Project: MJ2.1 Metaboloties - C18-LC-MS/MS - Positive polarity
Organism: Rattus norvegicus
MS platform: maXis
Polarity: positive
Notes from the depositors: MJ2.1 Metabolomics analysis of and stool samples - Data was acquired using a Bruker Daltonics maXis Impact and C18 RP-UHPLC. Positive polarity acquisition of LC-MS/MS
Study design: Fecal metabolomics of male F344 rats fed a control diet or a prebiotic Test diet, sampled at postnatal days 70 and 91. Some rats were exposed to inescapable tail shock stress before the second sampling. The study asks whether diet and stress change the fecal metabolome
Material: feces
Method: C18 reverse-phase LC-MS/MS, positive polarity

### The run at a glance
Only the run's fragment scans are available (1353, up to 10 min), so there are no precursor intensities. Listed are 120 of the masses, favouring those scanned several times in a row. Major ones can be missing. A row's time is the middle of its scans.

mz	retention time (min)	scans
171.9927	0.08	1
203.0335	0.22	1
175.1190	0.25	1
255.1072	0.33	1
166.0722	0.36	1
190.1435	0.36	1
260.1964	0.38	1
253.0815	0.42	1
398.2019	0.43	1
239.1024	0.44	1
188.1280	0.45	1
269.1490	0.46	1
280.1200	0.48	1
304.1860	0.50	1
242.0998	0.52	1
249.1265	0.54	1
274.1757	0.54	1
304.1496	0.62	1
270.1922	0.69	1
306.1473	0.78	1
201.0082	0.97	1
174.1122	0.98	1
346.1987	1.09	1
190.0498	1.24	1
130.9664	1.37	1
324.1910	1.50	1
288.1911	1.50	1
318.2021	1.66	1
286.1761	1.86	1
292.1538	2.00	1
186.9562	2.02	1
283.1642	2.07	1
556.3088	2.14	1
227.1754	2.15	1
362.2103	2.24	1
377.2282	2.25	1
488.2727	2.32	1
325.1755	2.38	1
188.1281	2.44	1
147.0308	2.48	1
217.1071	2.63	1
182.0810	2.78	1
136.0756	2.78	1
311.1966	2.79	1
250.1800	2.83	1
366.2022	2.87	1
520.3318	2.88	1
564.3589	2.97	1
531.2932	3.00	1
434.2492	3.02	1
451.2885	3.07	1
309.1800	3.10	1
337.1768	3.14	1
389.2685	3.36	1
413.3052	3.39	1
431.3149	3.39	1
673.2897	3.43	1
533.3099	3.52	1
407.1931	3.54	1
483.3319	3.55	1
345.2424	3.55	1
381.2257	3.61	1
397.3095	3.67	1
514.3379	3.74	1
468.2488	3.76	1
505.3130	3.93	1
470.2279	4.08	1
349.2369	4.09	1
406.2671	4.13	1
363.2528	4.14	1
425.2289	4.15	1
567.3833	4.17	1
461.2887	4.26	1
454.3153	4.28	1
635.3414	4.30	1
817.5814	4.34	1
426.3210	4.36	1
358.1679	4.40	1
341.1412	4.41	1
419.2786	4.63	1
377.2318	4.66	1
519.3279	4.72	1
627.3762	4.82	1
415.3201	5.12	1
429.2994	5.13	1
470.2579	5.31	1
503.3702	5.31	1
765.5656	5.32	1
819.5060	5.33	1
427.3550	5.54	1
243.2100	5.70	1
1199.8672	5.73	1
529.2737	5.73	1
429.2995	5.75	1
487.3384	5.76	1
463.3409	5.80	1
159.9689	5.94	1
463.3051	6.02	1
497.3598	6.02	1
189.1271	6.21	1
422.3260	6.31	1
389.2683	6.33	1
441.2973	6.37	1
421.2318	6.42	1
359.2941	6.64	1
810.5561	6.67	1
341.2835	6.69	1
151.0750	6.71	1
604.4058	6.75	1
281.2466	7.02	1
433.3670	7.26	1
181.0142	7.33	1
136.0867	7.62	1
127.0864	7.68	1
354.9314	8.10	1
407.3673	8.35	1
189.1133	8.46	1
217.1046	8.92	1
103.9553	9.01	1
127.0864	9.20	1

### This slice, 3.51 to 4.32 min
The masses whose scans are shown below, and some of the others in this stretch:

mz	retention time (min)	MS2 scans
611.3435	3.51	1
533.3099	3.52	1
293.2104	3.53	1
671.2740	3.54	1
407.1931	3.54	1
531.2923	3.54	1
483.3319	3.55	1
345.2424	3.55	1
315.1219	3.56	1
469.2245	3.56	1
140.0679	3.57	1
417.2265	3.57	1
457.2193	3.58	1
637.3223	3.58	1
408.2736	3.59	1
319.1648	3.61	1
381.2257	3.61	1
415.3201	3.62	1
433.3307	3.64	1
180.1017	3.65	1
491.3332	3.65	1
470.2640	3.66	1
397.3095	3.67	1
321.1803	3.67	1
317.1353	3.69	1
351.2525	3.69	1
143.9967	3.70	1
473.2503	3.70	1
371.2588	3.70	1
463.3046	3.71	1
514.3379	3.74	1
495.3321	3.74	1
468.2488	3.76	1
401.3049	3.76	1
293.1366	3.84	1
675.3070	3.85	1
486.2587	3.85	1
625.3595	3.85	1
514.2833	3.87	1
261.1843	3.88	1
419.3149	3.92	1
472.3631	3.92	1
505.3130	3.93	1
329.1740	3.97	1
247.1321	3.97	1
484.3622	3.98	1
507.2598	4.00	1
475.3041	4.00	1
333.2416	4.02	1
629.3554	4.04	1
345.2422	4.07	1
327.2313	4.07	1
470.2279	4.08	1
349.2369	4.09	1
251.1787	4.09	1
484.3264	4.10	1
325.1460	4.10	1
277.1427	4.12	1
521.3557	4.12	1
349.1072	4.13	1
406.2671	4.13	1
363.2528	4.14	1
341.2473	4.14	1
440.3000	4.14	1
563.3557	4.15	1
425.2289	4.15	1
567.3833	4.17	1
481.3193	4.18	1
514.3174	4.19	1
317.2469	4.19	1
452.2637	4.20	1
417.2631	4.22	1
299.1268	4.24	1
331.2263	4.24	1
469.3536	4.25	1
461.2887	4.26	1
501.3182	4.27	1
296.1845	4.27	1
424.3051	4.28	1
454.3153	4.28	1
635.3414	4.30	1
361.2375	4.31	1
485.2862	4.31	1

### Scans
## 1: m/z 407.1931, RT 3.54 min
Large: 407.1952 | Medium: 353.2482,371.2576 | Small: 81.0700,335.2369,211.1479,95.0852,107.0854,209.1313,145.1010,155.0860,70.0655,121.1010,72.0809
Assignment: Best ion formula, uncertain: C22H28N2NaO4+. This ion alone may not settle the call.

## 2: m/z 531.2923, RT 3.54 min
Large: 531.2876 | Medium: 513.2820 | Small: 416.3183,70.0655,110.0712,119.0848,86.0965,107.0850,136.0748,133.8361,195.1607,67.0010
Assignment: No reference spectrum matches. Formula: undetermined. Mass differences fit H2O to 513.2820. By mass alone: 119.0848 C9H11+, 110.0712 C5H8N3+, 107.0850 C8H11+, 86.0965 C5H12N+, 70.0655 C4H8N+.

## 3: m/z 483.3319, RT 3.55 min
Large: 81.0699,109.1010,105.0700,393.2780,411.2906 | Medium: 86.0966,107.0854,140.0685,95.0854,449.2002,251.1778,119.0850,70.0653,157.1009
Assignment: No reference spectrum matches. Formula: undetermined. By mass alone: 157.1009 C12H13+, 119.0850 C9H11+, 109.1010 C8H13+, 107.0854 C8H11+, 105.0700 C8H9+, 95.0854 C7H11+, 86.0966 C5H12N+, 81.0699 C6H9+, 70.0653 C4H8N+.

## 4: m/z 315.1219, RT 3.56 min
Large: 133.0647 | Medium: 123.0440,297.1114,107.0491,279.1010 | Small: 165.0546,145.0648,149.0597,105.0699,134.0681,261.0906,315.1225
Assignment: Ion C18H19O5+, likely [M+H]+ of C18H18O5; structure open.
Chance of each structure for C18H18O5 [M+H]+:
  0.26 5-Hydroxyenterolactone, O=C1OCC(Cc2cccc(O)c2)C1Cc1cc(O)cc(O)c1
  0.10 4'-Hydroxyenterolactone, O=C1OCC(Cc2ccc(O)c(O)c2)C1Cc1cccc(O)c1
  0.08 4-Hydroxyenterolactone, O=C1OCC(Cc2cccc(O)c2)C1Cc1ccc(O)c(O)c1
  0.04 6'-Hydroxyenterolactone, O=C1OCC(Cc2cc(O)ccc2O)C1Cc1cccc(O)c1
  0.04 6-Hydroxyenterolactone, O=C1OCC(Cc2cccc(O)c2)C1Cc1cc(O)ccc1O
  0.48 other
Peak formulas, by exact mass:
  105.0699 C8H9+
  107.0491 C7H7O+
  123.0440 C7H7O2+
  133.0647 C9H9O+
  145.0648 C10H9O+
  149.0597 C9H9O2+
  165.0546 C9H9O3+
  279.1010 C18H15O3+ loss of 2 H2O
  297.1114 C18H17O4+ loss of H2O
  315.1225 C18H19O5+ precursor

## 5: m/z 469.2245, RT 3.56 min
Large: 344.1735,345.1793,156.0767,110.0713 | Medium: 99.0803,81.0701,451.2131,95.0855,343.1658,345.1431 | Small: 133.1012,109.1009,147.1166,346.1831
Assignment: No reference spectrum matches. Formula: undetermined. Mass differences fit H2O to 451.2131. By mass alone: 156.0767 C6H10N3O2+, 147.1166 C11H15+, 133.1012 C10H13+, 110.0713 C5H8N3+, 109.1009 C8H13+, 99.0803 C6H11O+, 95.0855 C7H11+, 81.0701 C6H9+.

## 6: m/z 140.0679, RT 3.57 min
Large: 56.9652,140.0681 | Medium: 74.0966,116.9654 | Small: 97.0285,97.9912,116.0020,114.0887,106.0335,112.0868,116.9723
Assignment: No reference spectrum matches. Formula: undetermined.

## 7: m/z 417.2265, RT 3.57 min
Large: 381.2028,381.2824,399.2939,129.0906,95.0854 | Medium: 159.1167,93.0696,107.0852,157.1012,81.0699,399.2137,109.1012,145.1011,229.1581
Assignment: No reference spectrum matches. Formula: undetermined. By mass alone: 159.1167 C12H15+, 157.1012 C12H13+, 145.1011 C11H13+, 109.1012 C8H13+, 107.0852 C8H11+, 95.0854 C7H11+, 93.0696 C7H9+, 81.0699 C6H9+.

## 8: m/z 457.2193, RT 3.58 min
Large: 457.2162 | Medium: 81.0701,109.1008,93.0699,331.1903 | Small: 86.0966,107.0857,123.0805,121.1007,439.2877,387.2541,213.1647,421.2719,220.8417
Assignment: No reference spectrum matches. Formula: undetermined. By mass alone: 123.0805 C8H11O+, 121.1007 C9H13+, 109.1008 C8H13+, 107.0857 C8H11+, 93.0699 C7H9+, 86.0966 C5H12N+, 81.0701 C6H9+.

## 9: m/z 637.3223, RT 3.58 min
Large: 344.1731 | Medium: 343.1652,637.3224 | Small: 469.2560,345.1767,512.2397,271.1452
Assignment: Ion C34H45N4O8+, likely [2M+H]+ of C17H22N2O4; structure open. This ion alone may not settle the call.
Peak formulas, by exact mass:
  343.1652 C19H23N2O4+
  344.1731 C19H24N2O4+•
  469.2560 C23H37N2O8+
  512.2397 C27H34N3O7+
  637.3224 C34H45N4O8+ precursor

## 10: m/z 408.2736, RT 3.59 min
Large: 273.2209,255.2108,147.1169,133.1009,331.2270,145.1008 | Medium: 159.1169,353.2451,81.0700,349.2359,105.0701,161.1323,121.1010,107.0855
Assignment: Ion C23H38NO5+, likely [M+NH4]+ of C23H34O5; structure open.
Peak formulas, by exact mass:
  81.0700 C6H9+
  105.0701 C8H9+
  107.0855 C8H11+
  121.1010 C9H13+
  133.1009 C10H13+
  145.1008 C11H13+
  147.1169 C11H15+
  159.1169 C12H15+
  161.1323 C12H17+
  255.2108 C19H27+
  273.2209 C19H29O+
  331.2270 C21H31O3+ loss of C2H7NO2
  349.2359 C21H33O4+ loss of C2H5NO

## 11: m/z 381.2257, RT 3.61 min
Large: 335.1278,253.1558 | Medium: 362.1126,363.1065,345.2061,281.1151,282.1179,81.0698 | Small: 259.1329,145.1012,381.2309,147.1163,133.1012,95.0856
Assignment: Best ion formula, uncertain: C21H33O6+. A better scan would help confirm this. Some main peaks are unassigned, so the spectrum may be mixed.

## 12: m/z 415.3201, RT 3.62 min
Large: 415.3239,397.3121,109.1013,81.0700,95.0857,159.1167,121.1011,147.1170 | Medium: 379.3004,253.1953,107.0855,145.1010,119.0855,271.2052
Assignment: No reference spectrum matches. Formula: undetermined. Mass differences fit 2 H2O to 379.3004. By mass alone: 159.1167 C12H15+, 147.1170 C11H15+, 145.1010 C11H13+, 121.1011 C9H13+, 119.0855 C9H11+, 109.1013 C8H13+, 107.0855 C8H11+, 95.0857 C7H11+, 81.0700 C6H9+.

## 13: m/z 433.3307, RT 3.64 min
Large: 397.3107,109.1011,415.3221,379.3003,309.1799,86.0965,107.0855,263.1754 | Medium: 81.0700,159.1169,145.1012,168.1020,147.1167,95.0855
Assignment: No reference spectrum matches. Formula: undetermined. Mass differences fit 2 H2O to 397.3107, 3 H2O to 379.3003. By mass alone: 159.1169 C12H15+, 147.1167 C11H15+, 145.1012 C11H13+, 109.1011 C8H13+, 107.0855 C8H11+, 95.0855 C7H11+, 86.0965 C5H12N+, 81.0700 C6H9+.

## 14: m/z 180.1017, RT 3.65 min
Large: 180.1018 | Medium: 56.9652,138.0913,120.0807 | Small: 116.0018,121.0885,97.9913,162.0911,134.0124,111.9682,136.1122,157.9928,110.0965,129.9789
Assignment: Ion formula C10H14NO2+; adduct and structure open.
Peak formulas, by exact mass:
  110.0965 C7H12N+ loss of C3H2O2
  120.0807 C8H10N+ loss of C2H4O2
  121.0885 C8H11N+•
  136.1122 C9H14N+ loss of CO2
  138.0913 C8H12NO+ loss of C2H2O
  162.0911 C10H12NO+ loss of H2O
  180.1018 C10H14NO2+ precursor

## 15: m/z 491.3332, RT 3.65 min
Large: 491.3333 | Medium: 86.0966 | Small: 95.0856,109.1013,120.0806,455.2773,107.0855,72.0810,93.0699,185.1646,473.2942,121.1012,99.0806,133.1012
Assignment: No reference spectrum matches. Formula: undetermined. By mass alone: 133.1012 C10H13+, 121.1012 C9H13+, 120.0806 C8H10N+, 109.1013 C8H13+, 107.0855 C8H11+, 99.0806 C6H11O+, 95.0856 C7H11+, 93.0699 C7H9+, 86.0966 C5H12N+, 72.0810 C4H10N+.

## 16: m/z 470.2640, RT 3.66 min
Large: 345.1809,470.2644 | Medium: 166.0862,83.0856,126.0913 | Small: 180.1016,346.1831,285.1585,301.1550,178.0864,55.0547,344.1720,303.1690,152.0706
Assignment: Best ion formula, uncertain: C26H36N3O5+. Possibly formed in the source.
Peak formulas, by exact mass:
  55.0547 C4H7+
  83.0856 C6H11+
  126.0913 C7H12NO+
  166.0862 C9H12NO2+
  178.0864 C10H12NO2+
  180.1016 C10H14NO2+
  285.1585 C17H21N2O2+
  301.1550 C17H21N2O3+
  345.1809 C19H25N2O4+
  470.2644 C26H36N3O5+ precursor

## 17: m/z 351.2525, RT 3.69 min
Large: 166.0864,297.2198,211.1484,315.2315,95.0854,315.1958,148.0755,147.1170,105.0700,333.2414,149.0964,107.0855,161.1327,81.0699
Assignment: Ion C21H35O4+, likely [M+H]+ of C21H34O4; structure open.
Chance of each structure for C21H34O4 [M+H]+:
  0.29 Tetrahydrocorticosterone, CC12CC(O)C3C(CCC4CC(O)CCC43C)C1CCC2C(=O)CO
  0.11 Pregnanetriolone, CC(O)C1(O)CCC2C3CCC4CC(O)CCC4(C)C3C(=O)CC21C
  0.60 other
Peak formulas, by exact mass:
  81.0699 C6H9+
  95.0854 C7H11+
  105.0700 C8H9+
  107.0855 C8H11+
  147.1170 C11H15+
  149.0964 C10H13O+
  161.1327 C12H17+
  315.2315 C21H31O2+ loss of 2 H2O
  333.2414 C21H33O3+ loss of H2O

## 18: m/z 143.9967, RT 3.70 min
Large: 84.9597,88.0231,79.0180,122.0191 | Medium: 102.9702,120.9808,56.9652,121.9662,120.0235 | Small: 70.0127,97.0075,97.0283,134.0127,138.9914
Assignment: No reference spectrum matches. Formula: undetermined. By mass alone: 97.0283 C5H5O2+, 79.0180 C5H3O+.

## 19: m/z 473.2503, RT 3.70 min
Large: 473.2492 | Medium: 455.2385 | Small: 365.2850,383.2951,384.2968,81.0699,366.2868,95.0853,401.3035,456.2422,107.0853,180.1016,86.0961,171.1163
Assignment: Ion C25H38NaO7+, likely [M+Na]+ of C25H38O7; structure open.
Peak formulas, by exact mass:
  81.0699 C6H9+
  95.0853 C7H11+
  107.0853 C8H11+
  171.1163 C13H15+
  455.2385 C25H36NaO6+ loss of H2O
  473.2492 C25H38NaO7+ precursor

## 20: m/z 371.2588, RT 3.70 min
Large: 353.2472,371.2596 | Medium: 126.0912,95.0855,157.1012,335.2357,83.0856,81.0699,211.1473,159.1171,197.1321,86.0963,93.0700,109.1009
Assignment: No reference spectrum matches. Formula: undetermined. By mass alone: 159.1171 C12H15+, 157.1012 C12H13+, 126.0912 C7H12NO+, 109.1009 C8H13+, 95.0855 C7H11+, 93.0700 C7H9+, 86.0963 C5H12N+, 83.0856 C6H11+, 81.0699 C6H9+.

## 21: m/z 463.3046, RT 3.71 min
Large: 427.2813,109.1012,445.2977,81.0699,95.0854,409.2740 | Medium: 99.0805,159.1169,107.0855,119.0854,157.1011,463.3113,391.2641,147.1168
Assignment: Ion formula C27H43O6+; adduct and structure open.
Peak formulas, by exact mass:
  81.0699 C6H9+
  95.0854 C7H11+
  99.0805 C6H11O+
  107.0855 C8H11+
  109.1012 C8H13+
  119.0854 C9H11+
  147.1168 C11H15+
  157.1011 C12H13+
  159.1169 C12H15+
  391.2641 C27H35O2+
  409.2740 C27H37O3+ loss of 3 H2O

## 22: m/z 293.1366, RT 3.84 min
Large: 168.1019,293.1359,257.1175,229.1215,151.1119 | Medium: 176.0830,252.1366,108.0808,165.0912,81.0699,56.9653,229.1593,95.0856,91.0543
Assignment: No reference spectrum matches. Formula: undetermined. Mass differences fit CH2O2 + H2O to 229.1215. By mass alone: 165.0912 C10H13O2+, 151.1119 C10H15O+, 108.0808 C7H10N+, 95.0856 C7H11+, 91.0543 C7H7+, 81.0699 C6H9+.

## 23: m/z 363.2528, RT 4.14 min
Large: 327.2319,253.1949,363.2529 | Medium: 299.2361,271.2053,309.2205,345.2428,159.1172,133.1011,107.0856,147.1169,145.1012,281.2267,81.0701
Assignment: Ion C22H35O4+, likely [M+H]+ of C22H34O4; structure open. Likely class: Steroids and steroid derivatives.
Chance of each structure:
  0.12 Dinorhyocholic acid, CC(C(=O)O)C1CCC2C3C(O)C(O)C4CC(O)CCC4(C)C3CCC12C as [M+H-H2O]+
  0.09 CC1C(=O)OC2CC3C4CCC5CC(O)C(O)CC5(C)C4CCC3(C)C21 as [M+H]+
  0.08 CC(C(=O)O)C1CCC2C3CCC4CC(O)CCC4(C)C3C(=O)CC12C as [M+H]+
  0.07 Dinoravicholic acid, CC(C(=O)O)C1C(O)CC2C3C(O)CC4CC(O)CCC4(C)C3CCC21C as [M+H-H2O]+
  0.64 other
Peak formulas, by exact mass:
  81.0701 C6H9+
  107.0856 C8H11+
  133.1011 C10H13+
  145.1012 C11H13+
  147.1169 C11H15+
  159.1172 C12H15+
  253.1949 C19H25+
  271.2053 C19H27O+ loss of C3H8O3
  281.2267 C21H29+
  299.2361 C21H31O+ loss of CH2O2 + H2O
  309.2205 C22H29O+ loss of 3 H2O
  327.2319 C22H31O2+ loss of 2 H2O
  345.2428 C22H33O3+ loss of H2O
  363.2529 C22H35O4+ precursor

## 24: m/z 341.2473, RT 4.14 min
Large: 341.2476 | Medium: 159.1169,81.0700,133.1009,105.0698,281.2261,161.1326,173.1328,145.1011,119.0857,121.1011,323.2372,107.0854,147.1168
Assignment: Ion formula C23H33O2+; adduct and structure open.
Peak formulas, by exact mass:
  81.0700 C6H9+
  105.0698 C8H9+
  107.0854 C8H11+
  119.0857 C9H11+
  121.1011 C9H13+
  133.1009 C10H13+
  145.1011 C11H13+
  147.1168 C11H15+
  159.1169 C12H15+
  161.1326 C12H17+
  173.1328 C13H17+
  281.2261 C21H29+ loss of C2H4O2
  323.2372 C23H31O+ loss of H2O
  341.2476 C23H33O2+ precursor

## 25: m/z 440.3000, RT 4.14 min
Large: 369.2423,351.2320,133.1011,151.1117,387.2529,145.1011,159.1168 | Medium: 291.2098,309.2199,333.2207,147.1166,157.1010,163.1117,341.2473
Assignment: Ion C24H42NO6+, likely [M+NH4]+ of C24H38O6; structure open.
Peak formulas, by exact mass:
  133.1011 C10H13+
  145.1011 C11H13+
  147.1166 C11H15+
  151.1117 C10H15O+
  157.1010 C12H13+
  159.1168 C12H15+
  163.1117 C11H15O+
  291.2098 C22H27+
  309.2199 C22H29O+
  341.2473 C23H33O2+
  351.2320 C24H31O2+
  369.2423 C24H33O3+
  387.2529 C24H35O4+ loss of 2 H2O + NH3

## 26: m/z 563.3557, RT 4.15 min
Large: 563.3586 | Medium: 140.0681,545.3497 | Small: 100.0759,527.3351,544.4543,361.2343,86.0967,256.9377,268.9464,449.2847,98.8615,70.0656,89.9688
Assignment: Best ion formula, uncertain: C30H52NaO8+. A better scan would help confirm this.

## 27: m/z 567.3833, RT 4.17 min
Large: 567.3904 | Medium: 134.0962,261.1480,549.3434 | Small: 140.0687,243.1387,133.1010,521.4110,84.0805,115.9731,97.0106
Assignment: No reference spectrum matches. Formula: undetermined. By mass alone: 134.0962 C9H12N+, 133.1010 C10H13+, 84.0805 C5H10N+.

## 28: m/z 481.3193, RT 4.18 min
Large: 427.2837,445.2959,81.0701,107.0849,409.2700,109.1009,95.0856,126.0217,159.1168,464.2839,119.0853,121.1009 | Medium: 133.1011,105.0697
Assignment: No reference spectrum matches. Formula: undetermined. By mass alone: 159.1168 C12H15+, 133.1011 C10H13+, 121.1009 C9H13+, 119.0853 C9H11+, 109.1009 C8H13+, 107.0849 C8H11+, 105.0697 C8H9+, 95.0856 C7H11+, 81.0701 C6H9+.

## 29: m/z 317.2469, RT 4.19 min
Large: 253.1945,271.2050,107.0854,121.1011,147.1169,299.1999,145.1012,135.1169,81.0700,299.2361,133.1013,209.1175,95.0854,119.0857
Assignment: Ion formula C21H33O2+; adduct and structure open.
Peak formulas, by exact mass:
  81.0700 C6H9+
  95.0854 C7H11+
  107.0854 C8H11+
  119.0857 C9H11+
  121.1011 C9H13+
  133.1013 C10H13+
  135.1169 C10H15+
  145.1012 C11H13+
  147.1169 C11H15+
  253.1945 C19H25+
  271.2050 C19H27O+ loss of C2H6O
  299.2361 C21H31O+ loss of H2O

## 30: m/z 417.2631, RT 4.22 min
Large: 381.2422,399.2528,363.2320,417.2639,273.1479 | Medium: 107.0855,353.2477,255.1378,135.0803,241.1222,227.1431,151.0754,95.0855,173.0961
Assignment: Ion formula C25H37O5+; adduct and structure open.
Peak formulas, by exact mass:
  95.0855 C7H11+
  107.0855 C8H11+
  135.0803 C9H11O+
  151.0754 C9H11O2+
  173.0961 C12H13O+
  227.1431 C16H19O+
  241.1222 C16H17O2+
  255.1378 C17H19O2+
  273.1479 C17H21O3+
  353.2477 C24H33O2+ loss of CH2O2 + H2O
  363.2320 C25H31O2+ loss of 3 H2O
  381.2422 C25H33O3+ loss of 2 H2O
  399.2528 C25H35O4+ loss of H2O
  417.2639 C25H37O5+ precursor

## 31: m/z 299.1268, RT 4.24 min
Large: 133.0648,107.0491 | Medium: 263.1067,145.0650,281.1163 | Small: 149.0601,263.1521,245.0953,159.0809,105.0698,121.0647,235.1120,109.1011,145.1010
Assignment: Enterolactone, C18H18O4, [M+H]+, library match (level 2). SMILES O=C1OCC(Cc2cccc(O)c2)C1Cc1cccc(O)c1.
Peak formulas, by exact mass:
  105.0698 C8H9+
  107.0491 C7H7O+ (*Cc1cccc(O)c1)
  121.0647 C8H9O+
  133.0648 C9H9O+
  145.0650 C10H9O+
  149.0601 C9H9O2+
  159.0809 C11H11O+
  235.1120 C17H15O+ loss of CH2O2 + H2O
  245.0953 C18H13O+ loss of 3 H2O
  263.1067 C18H15O2+ loss of 2 H2O
  281.1163 C18H17O3+ loss of H2O

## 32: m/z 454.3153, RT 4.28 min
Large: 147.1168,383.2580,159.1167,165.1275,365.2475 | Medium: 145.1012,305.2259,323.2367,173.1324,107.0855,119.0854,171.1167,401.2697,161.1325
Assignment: Ion C25H44NO6+, likely [M+NH4]+ of C25H40O6; structure open. Likely class: Steroids and steroid derivatives.
Peak formulas, by exact mass:
  107.0855 C8H11+
  119.0854 C9H11+
  145.1012 C11H13+
  147.1168 C11H15+
  159.1167 C12H15+
  161.1325 C12H17+
  165.1275 C11H17O+
  171.1167 C13H15+
  173.1324 C13H17+
  305.2259 C23H29+
  323.2367 C23H31O+
  365.2475 C25H33O2+
  383.2580 C25H35O3+
  401.2697 C25H37O4+ loss of 2 H2O + NH3

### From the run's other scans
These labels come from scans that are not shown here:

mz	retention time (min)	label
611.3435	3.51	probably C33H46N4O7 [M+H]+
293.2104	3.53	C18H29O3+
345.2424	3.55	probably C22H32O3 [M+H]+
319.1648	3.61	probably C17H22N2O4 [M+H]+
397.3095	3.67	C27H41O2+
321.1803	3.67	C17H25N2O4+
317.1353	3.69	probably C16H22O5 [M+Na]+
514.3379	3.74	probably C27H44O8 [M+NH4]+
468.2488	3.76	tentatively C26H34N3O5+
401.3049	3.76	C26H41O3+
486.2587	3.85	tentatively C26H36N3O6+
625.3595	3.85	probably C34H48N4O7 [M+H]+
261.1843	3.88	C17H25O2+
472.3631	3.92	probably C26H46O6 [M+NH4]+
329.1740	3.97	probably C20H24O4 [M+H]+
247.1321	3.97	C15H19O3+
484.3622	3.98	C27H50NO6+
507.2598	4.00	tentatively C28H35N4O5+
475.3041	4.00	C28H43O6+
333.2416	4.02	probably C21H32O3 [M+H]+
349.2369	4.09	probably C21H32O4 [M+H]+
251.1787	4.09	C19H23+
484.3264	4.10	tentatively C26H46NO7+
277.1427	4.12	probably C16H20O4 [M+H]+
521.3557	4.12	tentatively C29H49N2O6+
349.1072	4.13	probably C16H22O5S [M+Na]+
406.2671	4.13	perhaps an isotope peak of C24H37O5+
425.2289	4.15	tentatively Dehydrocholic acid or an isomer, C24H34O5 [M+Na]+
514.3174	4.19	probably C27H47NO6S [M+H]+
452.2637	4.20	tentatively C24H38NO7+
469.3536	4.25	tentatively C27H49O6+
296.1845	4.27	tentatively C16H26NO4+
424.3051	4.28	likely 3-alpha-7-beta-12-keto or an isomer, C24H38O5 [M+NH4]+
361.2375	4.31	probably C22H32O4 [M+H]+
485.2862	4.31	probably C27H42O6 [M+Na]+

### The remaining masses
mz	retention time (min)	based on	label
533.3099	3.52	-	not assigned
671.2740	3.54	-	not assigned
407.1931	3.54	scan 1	tentatively C22H28N2NaO4+
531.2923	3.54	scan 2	not assigned
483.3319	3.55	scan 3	not assigned
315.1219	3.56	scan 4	probably C18H18O5 [M+H]+
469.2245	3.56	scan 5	not assigned
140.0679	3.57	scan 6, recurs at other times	not assigned (perhaps background, or a peak's tail)
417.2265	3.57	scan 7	not assigned
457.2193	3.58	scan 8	not assigned
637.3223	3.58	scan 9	probably C17H22N2O4 [2M+H]+
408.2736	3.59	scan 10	probably C23H34O5 [M+NH4]+
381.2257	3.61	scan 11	tentatively C21H33O6+ (the spectrum may be mixed)
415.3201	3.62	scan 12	not assigned
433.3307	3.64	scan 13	not assigned
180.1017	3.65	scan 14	C10H14NO2+
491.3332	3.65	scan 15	not assigned
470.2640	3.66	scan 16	tentatively C26H36N3O5+
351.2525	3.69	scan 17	probably C21H34O4 [M+H]+
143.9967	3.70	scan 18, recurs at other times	not assigned (perhaps background, or a peak's tail)
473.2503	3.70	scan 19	probably C25H38O7 [M+Na]+
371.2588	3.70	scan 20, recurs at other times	not assigned (perhaps background, or a peak's tail)
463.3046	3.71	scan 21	C27H43O6+
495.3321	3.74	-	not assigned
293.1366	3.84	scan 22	not assigned
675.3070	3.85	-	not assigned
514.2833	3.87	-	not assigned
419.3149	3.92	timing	probably [M+H-2H2O]+ of the molecule that gives 472.3631 (C26H46O6)
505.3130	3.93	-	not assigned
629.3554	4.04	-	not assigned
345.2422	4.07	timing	probably [M+H-H2O]+ of the molecule that gives 363.2528 (C22H34O4)
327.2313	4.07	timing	probably [M+H-2H2O]+ of the molecule that gives 363.2528 (C22H34O4)
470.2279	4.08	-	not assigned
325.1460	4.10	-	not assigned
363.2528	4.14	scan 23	probably C22H34O4 [M+H]+
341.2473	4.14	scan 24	C23H33O2+
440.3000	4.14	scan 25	probably C24H38O6 [M+NH4]+
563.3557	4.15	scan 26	tentatively C30H52NaO8+
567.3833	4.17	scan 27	not assigned
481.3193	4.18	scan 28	not assigned
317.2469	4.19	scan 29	C21H33O2+
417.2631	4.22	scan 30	C25H37O5+
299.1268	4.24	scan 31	putatively Enterolactone, C18H18O4 [M+H]+
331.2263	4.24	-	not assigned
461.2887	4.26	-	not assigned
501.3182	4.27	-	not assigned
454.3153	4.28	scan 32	probably C25H40O6 [M+NH4]+
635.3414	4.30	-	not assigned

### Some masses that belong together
- At 3.92 min, 2 masses probably come from one molecule, C26H46O6: 472.3631 [M+NH4]+ and 419.3149 [M+H-2H2O]+.
- At 4.14 min, 3 masses probably come from one molecule, C22H34O4: 363.2528 [M+H]+, 345.2422 [M+H-H2O]+ and 327.2313 [M+H-2H2O]+.